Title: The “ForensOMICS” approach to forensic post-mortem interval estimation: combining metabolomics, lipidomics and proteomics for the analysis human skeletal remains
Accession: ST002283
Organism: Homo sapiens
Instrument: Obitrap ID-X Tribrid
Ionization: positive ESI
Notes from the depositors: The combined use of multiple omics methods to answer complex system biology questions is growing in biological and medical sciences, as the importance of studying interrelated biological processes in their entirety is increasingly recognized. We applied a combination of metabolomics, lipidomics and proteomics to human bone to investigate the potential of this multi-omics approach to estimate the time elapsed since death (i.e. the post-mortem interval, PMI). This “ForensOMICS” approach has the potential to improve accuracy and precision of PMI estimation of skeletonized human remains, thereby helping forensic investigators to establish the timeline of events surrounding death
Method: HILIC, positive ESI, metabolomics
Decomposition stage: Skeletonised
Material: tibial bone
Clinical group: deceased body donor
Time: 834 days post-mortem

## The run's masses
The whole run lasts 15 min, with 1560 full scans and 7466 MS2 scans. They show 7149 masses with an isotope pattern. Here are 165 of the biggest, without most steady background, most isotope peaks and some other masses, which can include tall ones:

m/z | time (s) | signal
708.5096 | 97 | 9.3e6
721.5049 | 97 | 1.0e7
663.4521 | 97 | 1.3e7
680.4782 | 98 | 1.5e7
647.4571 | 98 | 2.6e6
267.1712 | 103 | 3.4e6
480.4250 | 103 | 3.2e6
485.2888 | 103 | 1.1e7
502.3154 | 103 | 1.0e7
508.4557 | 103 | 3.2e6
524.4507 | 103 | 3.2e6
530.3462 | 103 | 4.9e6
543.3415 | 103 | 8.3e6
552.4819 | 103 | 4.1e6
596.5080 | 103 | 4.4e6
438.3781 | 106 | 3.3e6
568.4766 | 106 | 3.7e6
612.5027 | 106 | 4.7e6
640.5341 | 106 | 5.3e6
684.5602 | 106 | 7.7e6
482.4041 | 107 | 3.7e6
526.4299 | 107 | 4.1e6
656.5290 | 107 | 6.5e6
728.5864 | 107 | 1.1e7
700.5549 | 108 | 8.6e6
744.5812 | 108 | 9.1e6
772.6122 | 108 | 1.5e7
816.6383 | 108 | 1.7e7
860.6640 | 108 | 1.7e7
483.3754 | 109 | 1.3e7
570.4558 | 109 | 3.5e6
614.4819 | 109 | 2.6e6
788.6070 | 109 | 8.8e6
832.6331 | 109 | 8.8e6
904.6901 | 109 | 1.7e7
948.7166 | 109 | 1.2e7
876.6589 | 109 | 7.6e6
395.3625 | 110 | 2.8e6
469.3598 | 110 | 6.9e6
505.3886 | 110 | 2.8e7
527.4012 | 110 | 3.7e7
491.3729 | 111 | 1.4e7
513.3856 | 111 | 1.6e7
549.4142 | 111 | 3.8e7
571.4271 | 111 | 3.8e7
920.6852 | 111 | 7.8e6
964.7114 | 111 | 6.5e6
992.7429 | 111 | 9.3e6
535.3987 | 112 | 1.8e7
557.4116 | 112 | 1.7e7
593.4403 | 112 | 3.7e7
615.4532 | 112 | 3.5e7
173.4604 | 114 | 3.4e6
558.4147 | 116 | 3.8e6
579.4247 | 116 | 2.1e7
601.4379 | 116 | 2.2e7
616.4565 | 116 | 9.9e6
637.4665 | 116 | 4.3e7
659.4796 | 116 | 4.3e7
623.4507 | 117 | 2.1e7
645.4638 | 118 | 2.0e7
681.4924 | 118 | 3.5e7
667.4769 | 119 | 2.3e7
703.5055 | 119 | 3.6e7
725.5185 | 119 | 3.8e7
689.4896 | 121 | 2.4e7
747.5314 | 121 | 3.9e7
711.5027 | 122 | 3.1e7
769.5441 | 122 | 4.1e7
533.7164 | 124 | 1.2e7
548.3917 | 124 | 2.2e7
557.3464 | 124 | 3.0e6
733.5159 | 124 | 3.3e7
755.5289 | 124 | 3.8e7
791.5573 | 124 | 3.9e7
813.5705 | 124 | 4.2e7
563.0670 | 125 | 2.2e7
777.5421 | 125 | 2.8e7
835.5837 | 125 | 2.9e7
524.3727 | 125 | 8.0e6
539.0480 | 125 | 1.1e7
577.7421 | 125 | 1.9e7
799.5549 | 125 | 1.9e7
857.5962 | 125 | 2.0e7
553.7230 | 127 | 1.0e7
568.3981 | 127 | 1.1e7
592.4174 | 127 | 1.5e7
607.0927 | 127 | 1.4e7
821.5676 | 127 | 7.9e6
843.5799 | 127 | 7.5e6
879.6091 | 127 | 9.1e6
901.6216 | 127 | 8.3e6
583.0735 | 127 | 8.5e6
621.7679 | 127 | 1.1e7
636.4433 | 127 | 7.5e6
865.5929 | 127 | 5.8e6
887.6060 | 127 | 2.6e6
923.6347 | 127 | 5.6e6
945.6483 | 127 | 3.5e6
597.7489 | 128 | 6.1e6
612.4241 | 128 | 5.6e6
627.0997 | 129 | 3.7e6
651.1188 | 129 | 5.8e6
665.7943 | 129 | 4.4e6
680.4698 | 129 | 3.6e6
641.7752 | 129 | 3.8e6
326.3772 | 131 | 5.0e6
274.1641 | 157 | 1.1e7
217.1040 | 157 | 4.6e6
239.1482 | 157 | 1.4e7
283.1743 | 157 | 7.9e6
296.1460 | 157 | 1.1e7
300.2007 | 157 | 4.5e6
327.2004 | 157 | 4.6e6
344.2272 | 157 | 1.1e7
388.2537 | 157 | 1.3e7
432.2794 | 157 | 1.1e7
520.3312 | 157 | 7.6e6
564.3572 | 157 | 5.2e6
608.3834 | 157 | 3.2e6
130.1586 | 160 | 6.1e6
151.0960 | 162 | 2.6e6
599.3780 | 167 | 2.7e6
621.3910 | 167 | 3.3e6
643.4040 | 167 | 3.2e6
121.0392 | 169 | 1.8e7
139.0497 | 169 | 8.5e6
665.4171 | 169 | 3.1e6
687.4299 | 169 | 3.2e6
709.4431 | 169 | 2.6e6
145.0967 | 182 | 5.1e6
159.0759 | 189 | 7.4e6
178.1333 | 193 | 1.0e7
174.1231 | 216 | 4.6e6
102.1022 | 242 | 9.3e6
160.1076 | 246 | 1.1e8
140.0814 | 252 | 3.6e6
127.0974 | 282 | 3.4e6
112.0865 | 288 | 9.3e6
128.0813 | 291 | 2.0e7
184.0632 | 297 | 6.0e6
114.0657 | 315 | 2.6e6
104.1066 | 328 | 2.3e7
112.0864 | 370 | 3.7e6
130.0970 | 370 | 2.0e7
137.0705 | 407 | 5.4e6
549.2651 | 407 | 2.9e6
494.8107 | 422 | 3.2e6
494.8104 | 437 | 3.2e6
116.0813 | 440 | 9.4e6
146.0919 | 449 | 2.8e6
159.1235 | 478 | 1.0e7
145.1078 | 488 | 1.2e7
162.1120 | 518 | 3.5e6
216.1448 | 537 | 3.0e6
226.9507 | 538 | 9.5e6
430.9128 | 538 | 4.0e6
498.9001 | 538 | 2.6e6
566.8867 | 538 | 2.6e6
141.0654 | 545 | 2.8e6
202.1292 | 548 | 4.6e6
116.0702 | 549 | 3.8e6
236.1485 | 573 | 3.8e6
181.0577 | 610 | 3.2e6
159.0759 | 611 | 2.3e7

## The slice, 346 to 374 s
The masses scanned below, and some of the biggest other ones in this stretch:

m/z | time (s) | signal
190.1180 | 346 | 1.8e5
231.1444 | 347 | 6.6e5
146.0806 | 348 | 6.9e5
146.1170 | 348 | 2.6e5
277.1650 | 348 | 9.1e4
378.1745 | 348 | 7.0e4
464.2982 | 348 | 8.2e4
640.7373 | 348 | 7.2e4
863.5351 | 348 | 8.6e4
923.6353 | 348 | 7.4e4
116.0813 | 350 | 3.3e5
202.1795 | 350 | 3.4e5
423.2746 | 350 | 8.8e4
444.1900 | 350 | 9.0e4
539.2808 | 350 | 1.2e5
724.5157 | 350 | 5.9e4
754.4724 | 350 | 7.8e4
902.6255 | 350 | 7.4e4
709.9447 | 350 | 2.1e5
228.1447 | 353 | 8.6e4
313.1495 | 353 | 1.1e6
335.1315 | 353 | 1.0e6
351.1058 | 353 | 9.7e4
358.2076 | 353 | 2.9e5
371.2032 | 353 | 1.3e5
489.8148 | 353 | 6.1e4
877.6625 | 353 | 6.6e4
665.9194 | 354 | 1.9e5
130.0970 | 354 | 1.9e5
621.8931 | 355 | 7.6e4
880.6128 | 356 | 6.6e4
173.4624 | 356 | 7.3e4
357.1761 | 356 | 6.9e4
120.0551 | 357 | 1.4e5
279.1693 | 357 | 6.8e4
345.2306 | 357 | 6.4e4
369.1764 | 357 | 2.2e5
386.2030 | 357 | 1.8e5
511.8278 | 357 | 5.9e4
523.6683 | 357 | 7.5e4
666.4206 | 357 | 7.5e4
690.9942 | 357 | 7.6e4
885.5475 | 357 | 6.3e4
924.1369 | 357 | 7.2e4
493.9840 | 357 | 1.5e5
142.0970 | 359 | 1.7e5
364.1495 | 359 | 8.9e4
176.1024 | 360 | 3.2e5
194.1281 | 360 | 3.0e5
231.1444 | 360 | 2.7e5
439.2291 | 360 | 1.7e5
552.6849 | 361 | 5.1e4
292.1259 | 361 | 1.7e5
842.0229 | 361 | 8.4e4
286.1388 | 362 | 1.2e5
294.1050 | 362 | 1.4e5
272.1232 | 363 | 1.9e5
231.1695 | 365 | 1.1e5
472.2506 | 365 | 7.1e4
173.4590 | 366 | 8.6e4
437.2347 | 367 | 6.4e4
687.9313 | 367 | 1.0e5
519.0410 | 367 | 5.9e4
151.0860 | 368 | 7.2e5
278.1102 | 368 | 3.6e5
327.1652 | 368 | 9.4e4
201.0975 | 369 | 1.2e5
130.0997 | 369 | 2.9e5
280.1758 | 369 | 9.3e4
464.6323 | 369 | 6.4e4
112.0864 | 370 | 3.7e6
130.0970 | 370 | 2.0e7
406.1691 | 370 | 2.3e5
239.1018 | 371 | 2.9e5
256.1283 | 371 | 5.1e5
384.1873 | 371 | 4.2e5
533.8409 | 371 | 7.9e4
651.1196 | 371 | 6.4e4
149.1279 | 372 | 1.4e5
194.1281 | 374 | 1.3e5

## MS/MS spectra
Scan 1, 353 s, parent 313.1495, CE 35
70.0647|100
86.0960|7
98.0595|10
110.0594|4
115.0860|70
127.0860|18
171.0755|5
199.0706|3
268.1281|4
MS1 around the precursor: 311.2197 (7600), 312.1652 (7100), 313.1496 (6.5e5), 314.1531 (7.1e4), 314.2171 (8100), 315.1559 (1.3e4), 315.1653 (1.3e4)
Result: C13H21N4O5+; most likely C13H20N4O5 as [M+H]+. No structure assigned. Estimated probability 0.92.

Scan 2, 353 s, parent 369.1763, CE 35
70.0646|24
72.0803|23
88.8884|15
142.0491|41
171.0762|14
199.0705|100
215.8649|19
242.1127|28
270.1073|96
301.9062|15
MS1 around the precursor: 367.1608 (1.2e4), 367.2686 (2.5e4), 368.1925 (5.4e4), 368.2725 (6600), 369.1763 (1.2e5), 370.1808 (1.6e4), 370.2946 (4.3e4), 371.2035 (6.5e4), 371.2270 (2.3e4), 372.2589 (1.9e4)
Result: Unknown.

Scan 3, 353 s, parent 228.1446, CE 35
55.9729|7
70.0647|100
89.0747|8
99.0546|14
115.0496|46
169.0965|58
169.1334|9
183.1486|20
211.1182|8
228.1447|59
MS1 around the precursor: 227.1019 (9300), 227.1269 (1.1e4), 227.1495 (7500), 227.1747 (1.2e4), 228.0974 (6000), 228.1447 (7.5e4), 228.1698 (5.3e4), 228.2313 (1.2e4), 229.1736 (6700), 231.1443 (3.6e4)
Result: Best ion formula, uncertain: C9H18N5O2+. This ion alone may not settle the call. Estimated probability 0.84. The spectrum may be mixed.

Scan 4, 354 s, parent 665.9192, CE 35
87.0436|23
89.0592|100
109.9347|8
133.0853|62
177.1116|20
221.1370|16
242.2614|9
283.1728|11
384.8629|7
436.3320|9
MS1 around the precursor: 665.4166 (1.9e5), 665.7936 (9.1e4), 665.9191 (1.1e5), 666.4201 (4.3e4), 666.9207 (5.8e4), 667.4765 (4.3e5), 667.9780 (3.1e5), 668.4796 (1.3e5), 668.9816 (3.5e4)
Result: Unknown. The spectrum may be mixed.

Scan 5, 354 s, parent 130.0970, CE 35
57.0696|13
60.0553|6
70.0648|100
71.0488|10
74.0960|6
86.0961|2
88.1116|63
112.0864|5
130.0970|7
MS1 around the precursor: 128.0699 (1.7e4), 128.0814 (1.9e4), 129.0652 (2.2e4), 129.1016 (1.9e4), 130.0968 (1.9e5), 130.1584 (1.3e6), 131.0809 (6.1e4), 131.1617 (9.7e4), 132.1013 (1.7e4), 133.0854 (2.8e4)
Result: C5H12N3O+; most likely C5H11N3O as [M+H]+. No structure assigned. Estimated probability 0.74. The spectrum may be mixed.
Candidates for C5H11N3O [M+H]+, with the chance of each: 4-guanidinobutanal, N=C(N)NCCCC=O: 0.18; 2-hydroxypyrrolidine-1-carboximidamide, N=C(N)N1CCCC1O: 0.13; none of these: 0.69

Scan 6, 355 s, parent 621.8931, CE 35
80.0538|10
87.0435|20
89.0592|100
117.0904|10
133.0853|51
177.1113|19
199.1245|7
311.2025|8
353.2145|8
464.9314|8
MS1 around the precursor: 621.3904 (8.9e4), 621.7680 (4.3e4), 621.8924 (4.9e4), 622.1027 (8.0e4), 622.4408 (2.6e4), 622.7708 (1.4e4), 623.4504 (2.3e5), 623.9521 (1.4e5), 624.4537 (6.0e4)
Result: Unassigned. The spectrum may be mixed.

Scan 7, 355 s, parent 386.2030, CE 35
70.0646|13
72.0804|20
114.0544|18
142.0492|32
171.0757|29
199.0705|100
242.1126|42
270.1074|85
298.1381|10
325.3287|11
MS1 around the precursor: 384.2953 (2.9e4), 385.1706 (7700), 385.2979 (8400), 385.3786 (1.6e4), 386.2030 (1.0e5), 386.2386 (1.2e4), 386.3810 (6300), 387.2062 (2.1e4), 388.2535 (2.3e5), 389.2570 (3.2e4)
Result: No confident match or formula.

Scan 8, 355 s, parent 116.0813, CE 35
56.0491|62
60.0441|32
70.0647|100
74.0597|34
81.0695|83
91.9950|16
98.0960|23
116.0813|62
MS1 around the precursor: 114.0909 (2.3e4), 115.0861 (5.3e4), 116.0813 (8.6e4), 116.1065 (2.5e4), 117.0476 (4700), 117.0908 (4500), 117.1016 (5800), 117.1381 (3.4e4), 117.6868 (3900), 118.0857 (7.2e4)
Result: C4H10N3O+; most likely C4H9N3O as [M+H]+. No structure assigned.

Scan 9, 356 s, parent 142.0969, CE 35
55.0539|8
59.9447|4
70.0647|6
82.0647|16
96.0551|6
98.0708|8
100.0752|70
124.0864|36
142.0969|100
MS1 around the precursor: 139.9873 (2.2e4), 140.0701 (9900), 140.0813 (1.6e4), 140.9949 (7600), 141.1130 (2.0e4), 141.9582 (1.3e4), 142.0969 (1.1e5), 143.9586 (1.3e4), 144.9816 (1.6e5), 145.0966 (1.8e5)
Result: C6H12N3O+; most likely C6H11N3O as [M+H]+. No structure assigned. Estimated probability 0.82.

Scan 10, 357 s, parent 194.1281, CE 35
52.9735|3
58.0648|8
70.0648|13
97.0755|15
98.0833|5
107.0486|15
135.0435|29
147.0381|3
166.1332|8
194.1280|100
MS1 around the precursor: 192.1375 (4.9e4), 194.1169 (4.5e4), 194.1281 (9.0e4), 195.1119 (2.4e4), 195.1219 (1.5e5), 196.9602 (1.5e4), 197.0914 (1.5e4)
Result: Precursor loses CO to 166.1332. Ion formula C10H16N3O+; adduct and structure open. Estimated probability 0.95.

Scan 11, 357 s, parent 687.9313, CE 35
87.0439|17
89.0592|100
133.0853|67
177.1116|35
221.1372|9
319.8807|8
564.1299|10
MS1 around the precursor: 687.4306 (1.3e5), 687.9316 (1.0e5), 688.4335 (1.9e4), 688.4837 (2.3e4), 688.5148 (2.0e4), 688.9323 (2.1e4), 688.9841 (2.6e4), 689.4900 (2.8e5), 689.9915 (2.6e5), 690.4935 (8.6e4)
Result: Unknown. The spectrum may be mixed.

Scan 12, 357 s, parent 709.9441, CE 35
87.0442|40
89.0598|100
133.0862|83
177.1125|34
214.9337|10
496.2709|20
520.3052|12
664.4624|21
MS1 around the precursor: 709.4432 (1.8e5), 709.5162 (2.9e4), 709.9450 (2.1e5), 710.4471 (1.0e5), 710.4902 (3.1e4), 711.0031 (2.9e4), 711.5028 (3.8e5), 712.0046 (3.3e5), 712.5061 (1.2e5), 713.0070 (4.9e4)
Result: Not annotated. The spectrum may be mixed.

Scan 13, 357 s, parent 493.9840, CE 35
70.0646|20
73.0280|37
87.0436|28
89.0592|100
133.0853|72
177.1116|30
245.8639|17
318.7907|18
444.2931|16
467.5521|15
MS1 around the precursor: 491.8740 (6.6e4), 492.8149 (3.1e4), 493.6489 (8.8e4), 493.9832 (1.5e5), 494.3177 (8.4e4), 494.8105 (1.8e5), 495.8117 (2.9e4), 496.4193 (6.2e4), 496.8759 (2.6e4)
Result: No confident match or formula. The spectrum may be mixed.

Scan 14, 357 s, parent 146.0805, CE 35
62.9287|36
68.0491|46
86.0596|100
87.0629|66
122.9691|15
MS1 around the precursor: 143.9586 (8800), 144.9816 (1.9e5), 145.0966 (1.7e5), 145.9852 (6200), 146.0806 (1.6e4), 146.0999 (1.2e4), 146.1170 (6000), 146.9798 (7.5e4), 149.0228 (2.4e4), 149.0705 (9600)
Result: Precursor loses C2H4O2 to 86.0596. C6H12NO3+; most likely C6H11NO3 as [M+H]+. No structure assigned. Estimated probability 0.75. The spectrum may be mixed.
Candidates for C6H11NO3 [M+H]+, with the chance of each: 4-acetamidobutanoate, CC(=O)NCCCC(=O)O: 0.16; COC(=O)C1CC(O)CN1: 0.05; none of these: 0.79

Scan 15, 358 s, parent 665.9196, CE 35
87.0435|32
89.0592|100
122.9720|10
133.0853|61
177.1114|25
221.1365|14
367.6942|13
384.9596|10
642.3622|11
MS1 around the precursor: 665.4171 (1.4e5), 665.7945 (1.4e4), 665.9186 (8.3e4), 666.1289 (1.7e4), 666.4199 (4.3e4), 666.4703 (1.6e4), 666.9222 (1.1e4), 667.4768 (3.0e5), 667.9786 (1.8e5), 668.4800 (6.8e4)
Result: Not annotated. The spectrum may be mixed.

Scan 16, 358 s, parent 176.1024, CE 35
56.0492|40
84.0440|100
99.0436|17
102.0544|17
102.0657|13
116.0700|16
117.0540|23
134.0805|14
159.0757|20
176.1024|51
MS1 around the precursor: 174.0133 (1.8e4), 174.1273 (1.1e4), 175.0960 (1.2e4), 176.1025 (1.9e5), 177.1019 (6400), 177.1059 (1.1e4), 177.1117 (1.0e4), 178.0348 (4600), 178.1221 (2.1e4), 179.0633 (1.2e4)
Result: C6H14N3O3+; most likely C6H13N3O3 as [M+H]+. No structure assigned. Estimated probability 0.98. Likely class: Carboxylic acids and derivatives.
Candidates for C6H13N3O3 [M+H]+, with the chance of each: COC(=O)CC(O)CN=C(N)N (in silico): 0.13; none of these: 0.87

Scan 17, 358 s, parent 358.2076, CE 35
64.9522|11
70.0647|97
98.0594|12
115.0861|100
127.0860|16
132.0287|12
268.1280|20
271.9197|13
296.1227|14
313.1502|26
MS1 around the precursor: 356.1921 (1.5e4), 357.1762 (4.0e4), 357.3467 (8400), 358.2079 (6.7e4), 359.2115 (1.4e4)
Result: Precursor loses C2H7N to 313.1502. Best ion formula, uncertain: C15H28N5O5+. A better scan would help confirm this. Estimated probability 0.83.

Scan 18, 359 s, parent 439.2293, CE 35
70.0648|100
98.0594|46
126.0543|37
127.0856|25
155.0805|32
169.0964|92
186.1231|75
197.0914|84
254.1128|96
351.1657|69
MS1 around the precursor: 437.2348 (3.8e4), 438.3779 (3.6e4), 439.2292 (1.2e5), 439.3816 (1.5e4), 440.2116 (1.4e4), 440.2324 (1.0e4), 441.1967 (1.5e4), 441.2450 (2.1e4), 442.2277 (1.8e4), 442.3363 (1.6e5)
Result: C19H31N6O6+; most likely C19H30N6O6 as [M+H]+. No structure assigned. Estimated probability 0.89.
Candidates for C19H30N6O6 [M+H]+, with the chance of each: CC(NC(=O)C1CCCN1C(=O)CNC(=O)C(C)NC(=O)C1CCCN1C=O)C(N)=O (in silico): 0.22; none of these: 0.78

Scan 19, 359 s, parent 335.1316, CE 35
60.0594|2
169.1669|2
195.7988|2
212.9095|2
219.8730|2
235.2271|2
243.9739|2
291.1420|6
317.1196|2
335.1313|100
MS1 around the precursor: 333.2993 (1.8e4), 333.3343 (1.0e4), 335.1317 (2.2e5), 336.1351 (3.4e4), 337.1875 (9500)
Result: Elutes with scan 1, and together they fit one molecule, C13H20N4O5, as [M+H]+ there and [M+Na]+ here. The ion is then C13H20N4NaO5+.

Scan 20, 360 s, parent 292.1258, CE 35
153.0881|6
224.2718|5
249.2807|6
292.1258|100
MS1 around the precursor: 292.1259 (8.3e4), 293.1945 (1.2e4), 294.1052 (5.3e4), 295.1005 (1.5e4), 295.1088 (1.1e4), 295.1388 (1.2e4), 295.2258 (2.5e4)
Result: Ion formula C12H19N3NaO4+; adduct and structure open. This ion alone may not settle the call.

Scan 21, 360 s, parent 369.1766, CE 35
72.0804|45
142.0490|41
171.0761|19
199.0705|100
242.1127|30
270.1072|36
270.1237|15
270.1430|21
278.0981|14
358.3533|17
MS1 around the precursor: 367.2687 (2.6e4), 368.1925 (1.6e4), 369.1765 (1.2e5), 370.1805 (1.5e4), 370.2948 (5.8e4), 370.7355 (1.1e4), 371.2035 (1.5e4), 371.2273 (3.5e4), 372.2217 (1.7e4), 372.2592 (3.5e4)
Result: Not annotated.

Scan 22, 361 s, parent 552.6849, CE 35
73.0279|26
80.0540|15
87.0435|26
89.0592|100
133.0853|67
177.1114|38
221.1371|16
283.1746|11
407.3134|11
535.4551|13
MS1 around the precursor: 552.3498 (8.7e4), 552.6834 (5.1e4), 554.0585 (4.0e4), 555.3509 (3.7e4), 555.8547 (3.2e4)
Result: Unassigned. The spectrum may be mixed.

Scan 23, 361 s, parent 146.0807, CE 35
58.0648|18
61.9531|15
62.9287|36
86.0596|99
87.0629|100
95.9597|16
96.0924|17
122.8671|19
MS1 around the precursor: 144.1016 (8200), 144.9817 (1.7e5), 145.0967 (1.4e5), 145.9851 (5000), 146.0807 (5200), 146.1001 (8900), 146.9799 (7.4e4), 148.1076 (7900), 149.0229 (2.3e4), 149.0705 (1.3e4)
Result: Precursor loses C2H4O2 to 86.0596. C6H12NO3+; most likely C6H11NO3 as [M+H]+. No structure assigned. Much of the strong signal is not assigned to this ion. The spectrum may be mixed.

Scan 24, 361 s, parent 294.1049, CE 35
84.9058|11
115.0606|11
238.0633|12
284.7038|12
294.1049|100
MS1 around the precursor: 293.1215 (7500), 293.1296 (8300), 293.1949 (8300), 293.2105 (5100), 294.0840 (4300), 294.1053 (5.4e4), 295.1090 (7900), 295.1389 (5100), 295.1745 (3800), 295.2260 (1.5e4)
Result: Best ion formula, uncertain: C11H17N3NaO5+. A better scan would help confirm this.

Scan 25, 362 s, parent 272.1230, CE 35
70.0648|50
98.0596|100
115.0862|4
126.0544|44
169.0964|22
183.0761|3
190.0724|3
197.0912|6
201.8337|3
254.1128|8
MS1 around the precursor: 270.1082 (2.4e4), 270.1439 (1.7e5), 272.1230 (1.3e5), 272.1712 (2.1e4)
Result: C11H18N3O5+; most likely C11H17N3O5 as [M+H]+. No structure assigned. Estimated probability 0.96. Likely class: Carboxylic acids and derivatives.
Candidates for C11H17N3O5 [M+H]+, with the chance of each: CC(NC(=O)C1CCCN1C=O)C(=O)NCC(=O)O (in silico): 0.21; none of these: 0.79

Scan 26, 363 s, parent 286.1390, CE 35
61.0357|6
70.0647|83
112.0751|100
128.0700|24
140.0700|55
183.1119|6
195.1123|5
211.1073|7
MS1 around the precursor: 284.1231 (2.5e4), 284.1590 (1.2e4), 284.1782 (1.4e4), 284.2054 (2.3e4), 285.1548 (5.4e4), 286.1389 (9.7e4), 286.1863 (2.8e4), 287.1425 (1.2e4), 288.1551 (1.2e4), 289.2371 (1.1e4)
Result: C12H20N3O5+; most likely C12H19N3O5 as [M+H]+. No structure assigned. Estimated probability 0.98. Likely class: Carboxylic acids and derivatives.
Candidates for C12H19N3O5 [M+H]+, with the chance of each: CC(=O)N1CCCC1C(=O)NC(CCC(N)=O)C(=O)O (in silico): 0.15; none of these: 0.85

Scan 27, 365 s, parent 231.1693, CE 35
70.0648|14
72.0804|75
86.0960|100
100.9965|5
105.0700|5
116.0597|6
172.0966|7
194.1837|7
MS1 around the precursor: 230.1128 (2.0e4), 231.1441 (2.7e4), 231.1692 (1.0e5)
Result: C11H23N2O3+; most likely C11H22N2O3 as [M+H]+. No structure assigned. Estimated probability 0.96. Likely class: Carboxylic acids and derivatives.
Candidates for C11H22N2O3 [M+H]+, with the chance of each: ValylIsoleucine, CCC(C)C(NC(=O)C(N)C(C)C)C(=O)O: 0.07; Valylleucine, CC(C)CC(NC(=O)C(N)C(C)C)C(=O)O: 0.03; none of these: 0.90

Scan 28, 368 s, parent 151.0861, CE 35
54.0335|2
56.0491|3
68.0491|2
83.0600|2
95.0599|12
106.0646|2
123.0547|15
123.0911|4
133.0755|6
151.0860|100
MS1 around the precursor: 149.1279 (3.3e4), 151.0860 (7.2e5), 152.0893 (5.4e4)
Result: Ion formula C8H11N2O+; adduct and structure open. Estimated probability 1.00.

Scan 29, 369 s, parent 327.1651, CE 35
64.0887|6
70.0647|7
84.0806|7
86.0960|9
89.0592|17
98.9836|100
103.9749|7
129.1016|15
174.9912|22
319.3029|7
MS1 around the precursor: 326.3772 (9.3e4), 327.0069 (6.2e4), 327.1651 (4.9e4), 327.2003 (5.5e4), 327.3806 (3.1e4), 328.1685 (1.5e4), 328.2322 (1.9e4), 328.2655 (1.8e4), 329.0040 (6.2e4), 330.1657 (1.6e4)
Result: Best ion formula, uncertain: C14H23N4O5+. This ion alone may not settle the call. Much of the strong signal is not assigned to this ion. The spectrum may be mixed.

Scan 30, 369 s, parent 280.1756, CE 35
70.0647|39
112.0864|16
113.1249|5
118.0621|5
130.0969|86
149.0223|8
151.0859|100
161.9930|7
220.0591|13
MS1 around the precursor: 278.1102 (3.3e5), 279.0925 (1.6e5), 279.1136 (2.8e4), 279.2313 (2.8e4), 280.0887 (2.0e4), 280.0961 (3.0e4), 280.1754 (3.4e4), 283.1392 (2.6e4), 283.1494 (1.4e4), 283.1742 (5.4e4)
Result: Unassigned. The spectrum may be mixed.

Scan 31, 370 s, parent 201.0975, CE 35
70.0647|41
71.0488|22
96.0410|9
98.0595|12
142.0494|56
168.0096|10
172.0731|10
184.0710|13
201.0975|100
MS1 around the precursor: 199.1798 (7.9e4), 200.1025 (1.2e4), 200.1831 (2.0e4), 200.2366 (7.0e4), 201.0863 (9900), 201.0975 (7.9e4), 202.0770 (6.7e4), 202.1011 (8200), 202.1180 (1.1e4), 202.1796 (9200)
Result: Ion formula C7H13N4O3+; adduct and structure open. Estimated probability 0.97.
Candidates for C7H12N4O3 [M+H]+, with the chance of each: 2-[3-(2,5-dioxo-1,3-oxazolidin-4-yl)propyl]guanidine, NC(N)=NCCCC1NC(=O)OC1=O: 0.32; 5-(diaminomethylideneamino)-2-isocyanatopentanoic acid, NC(N)=NCCCC(N=C=O)C(=O)O: 0.19; none of these: 0.49

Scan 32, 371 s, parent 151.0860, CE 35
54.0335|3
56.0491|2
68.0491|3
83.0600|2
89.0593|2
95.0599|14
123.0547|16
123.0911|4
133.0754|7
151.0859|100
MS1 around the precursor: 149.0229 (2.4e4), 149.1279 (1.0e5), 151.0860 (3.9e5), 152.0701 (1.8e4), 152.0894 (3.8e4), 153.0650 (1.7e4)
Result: Ion formula C8H11N2O+; adduct and structure open. Estimated probability 1.00.

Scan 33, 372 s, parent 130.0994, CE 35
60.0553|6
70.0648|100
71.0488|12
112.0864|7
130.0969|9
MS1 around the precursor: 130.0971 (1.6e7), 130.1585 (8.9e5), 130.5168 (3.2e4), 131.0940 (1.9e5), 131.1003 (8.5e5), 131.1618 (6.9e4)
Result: C5H12N3O+; most likely C5H11N3O as [M+H]+. No structure assigned. Estimated probability 0.85.

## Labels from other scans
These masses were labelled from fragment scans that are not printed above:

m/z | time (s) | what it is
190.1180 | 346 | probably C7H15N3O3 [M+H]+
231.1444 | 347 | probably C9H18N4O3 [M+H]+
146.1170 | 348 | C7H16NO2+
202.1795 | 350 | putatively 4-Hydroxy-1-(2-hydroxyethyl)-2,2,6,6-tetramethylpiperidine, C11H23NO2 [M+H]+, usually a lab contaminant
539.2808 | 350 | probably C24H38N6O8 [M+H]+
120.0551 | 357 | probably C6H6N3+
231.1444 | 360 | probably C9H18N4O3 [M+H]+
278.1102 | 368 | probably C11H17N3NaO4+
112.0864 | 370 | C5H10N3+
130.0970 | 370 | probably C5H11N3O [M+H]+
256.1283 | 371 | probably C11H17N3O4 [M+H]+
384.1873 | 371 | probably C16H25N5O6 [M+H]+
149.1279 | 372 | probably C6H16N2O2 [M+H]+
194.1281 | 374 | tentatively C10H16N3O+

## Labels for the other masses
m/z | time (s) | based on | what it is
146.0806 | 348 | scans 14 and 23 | probably C6H11NO3 [M+H]+ (the spectrum may be mixed)
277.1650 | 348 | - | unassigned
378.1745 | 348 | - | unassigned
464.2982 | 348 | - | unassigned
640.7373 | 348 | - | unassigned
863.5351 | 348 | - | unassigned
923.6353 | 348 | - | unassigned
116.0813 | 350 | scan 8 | probably C4H9N3O [M+H]+
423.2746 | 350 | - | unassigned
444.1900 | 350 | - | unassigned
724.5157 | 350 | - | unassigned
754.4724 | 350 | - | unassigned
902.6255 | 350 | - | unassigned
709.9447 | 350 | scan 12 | unassigned
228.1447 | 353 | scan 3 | tentatively C9H18N5O2+ (the spectrum may be mixed)
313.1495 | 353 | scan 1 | probably C13H20N4O5 [M+H]+
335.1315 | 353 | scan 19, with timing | probably [M+Na]+ of the molecule that gives 313.1495 (C13H20N4O5)
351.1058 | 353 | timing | probably [M+K]+ of the molecule that gives 313.1495 (C13H20N4O5)
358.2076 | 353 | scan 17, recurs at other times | tentatively C15H28N5O5+ (perhaps background, or a peak's tail)
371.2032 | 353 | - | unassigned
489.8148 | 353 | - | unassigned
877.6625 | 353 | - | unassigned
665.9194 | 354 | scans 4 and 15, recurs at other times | unassigned (perhaps background, or a peak's tail)
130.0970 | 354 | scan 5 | probably C5H11N3O [M+H]+ (the spectrum may be mixed)
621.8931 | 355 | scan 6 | unassigned
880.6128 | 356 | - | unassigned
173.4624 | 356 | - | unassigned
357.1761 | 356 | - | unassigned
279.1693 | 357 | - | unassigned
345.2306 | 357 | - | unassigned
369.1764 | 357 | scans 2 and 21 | unassigned
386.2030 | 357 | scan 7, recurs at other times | unassigned (perhaps background, or a peak's tail)
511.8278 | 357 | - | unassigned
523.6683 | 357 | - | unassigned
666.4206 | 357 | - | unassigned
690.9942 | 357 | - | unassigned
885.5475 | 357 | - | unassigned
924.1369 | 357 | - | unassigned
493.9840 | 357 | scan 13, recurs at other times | unassigned (perhaps background, or a peak's tail)
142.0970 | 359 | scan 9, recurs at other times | probably C6H11N3O [M+H]+ (perhaps background, or a peak's tail)
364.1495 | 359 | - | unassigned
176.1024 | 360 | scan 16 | probably C6H13N3O3 [M+H]+
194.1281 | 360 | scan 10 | C10H16N3O+
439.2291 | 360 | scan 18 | probably C19H30N6O6 [M+H]+
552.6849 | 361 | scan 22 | unassigned
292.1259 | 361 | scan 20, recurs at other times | probably C12H19N3NaO4+ (perhaps background, or a peak's tail)
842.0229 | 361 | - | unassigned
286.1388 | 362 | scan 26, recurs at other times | probably C12H19N3O5 [M+H]+ (perhaps background, or a peak's tail)
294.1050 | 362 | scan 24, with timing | probably [M+Na]+ of the molecule that gives 272.1232 (C11H17N3O5)
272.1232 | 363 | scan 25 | probably C11H17N3O5 [M+H]+
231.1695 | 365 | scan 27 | probably C11H22N2O3 [M+H]+
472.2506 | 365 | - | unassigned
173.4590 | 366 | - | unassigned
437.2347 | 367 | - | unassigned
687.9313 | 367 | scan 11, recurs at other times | unassigned (perhaps background, or a peak's tail)
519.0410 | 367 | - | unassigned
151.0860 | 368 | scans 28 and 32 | C8H11N2O+
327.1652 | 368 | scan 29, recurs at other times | tentatively C14H23N4O5+ (the spectrum may be mixed) (perhaps background, or a peak's tail)
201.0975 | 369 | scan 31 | C7H13N4O3+
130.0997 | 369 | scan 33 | probably C5H11N3O [M+H]+
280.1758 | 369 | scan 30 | unassigned
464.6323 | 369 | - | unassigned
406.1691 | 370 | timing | probably [M+Na]+ of the molecule that gives 384.1873 (C16H25N5O6)
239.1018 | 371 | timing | probably [M+H-NH3]+ of the molecule that gives 256.1283 (C11H17N3O4)
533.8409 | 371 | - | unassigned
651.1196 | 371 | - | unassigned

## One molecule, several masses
- At 353 s, 3 masses probably come from one molecule, C13H20N4O5: 313.1495 [M+H]+, 335.1315 [M+Na]+ and 351.1058 [M+K]+.
- At 363 s, 2 masses probably come from one molecule, C11H17N3O5: 272.1232 [M+H]+ and 294.1050 [M+Na]+.
- At 371 s, 2 masses probably come from one molecule, C11H17N3O4: 256.1283 [M+H]+ and 239.1018 [M+H-NH3]+.
- At 371 s, 2 masses probably come from one molecule, C16H25N5O6: 384.1873 [M+H]+ and 406.1691 [M+Na]+.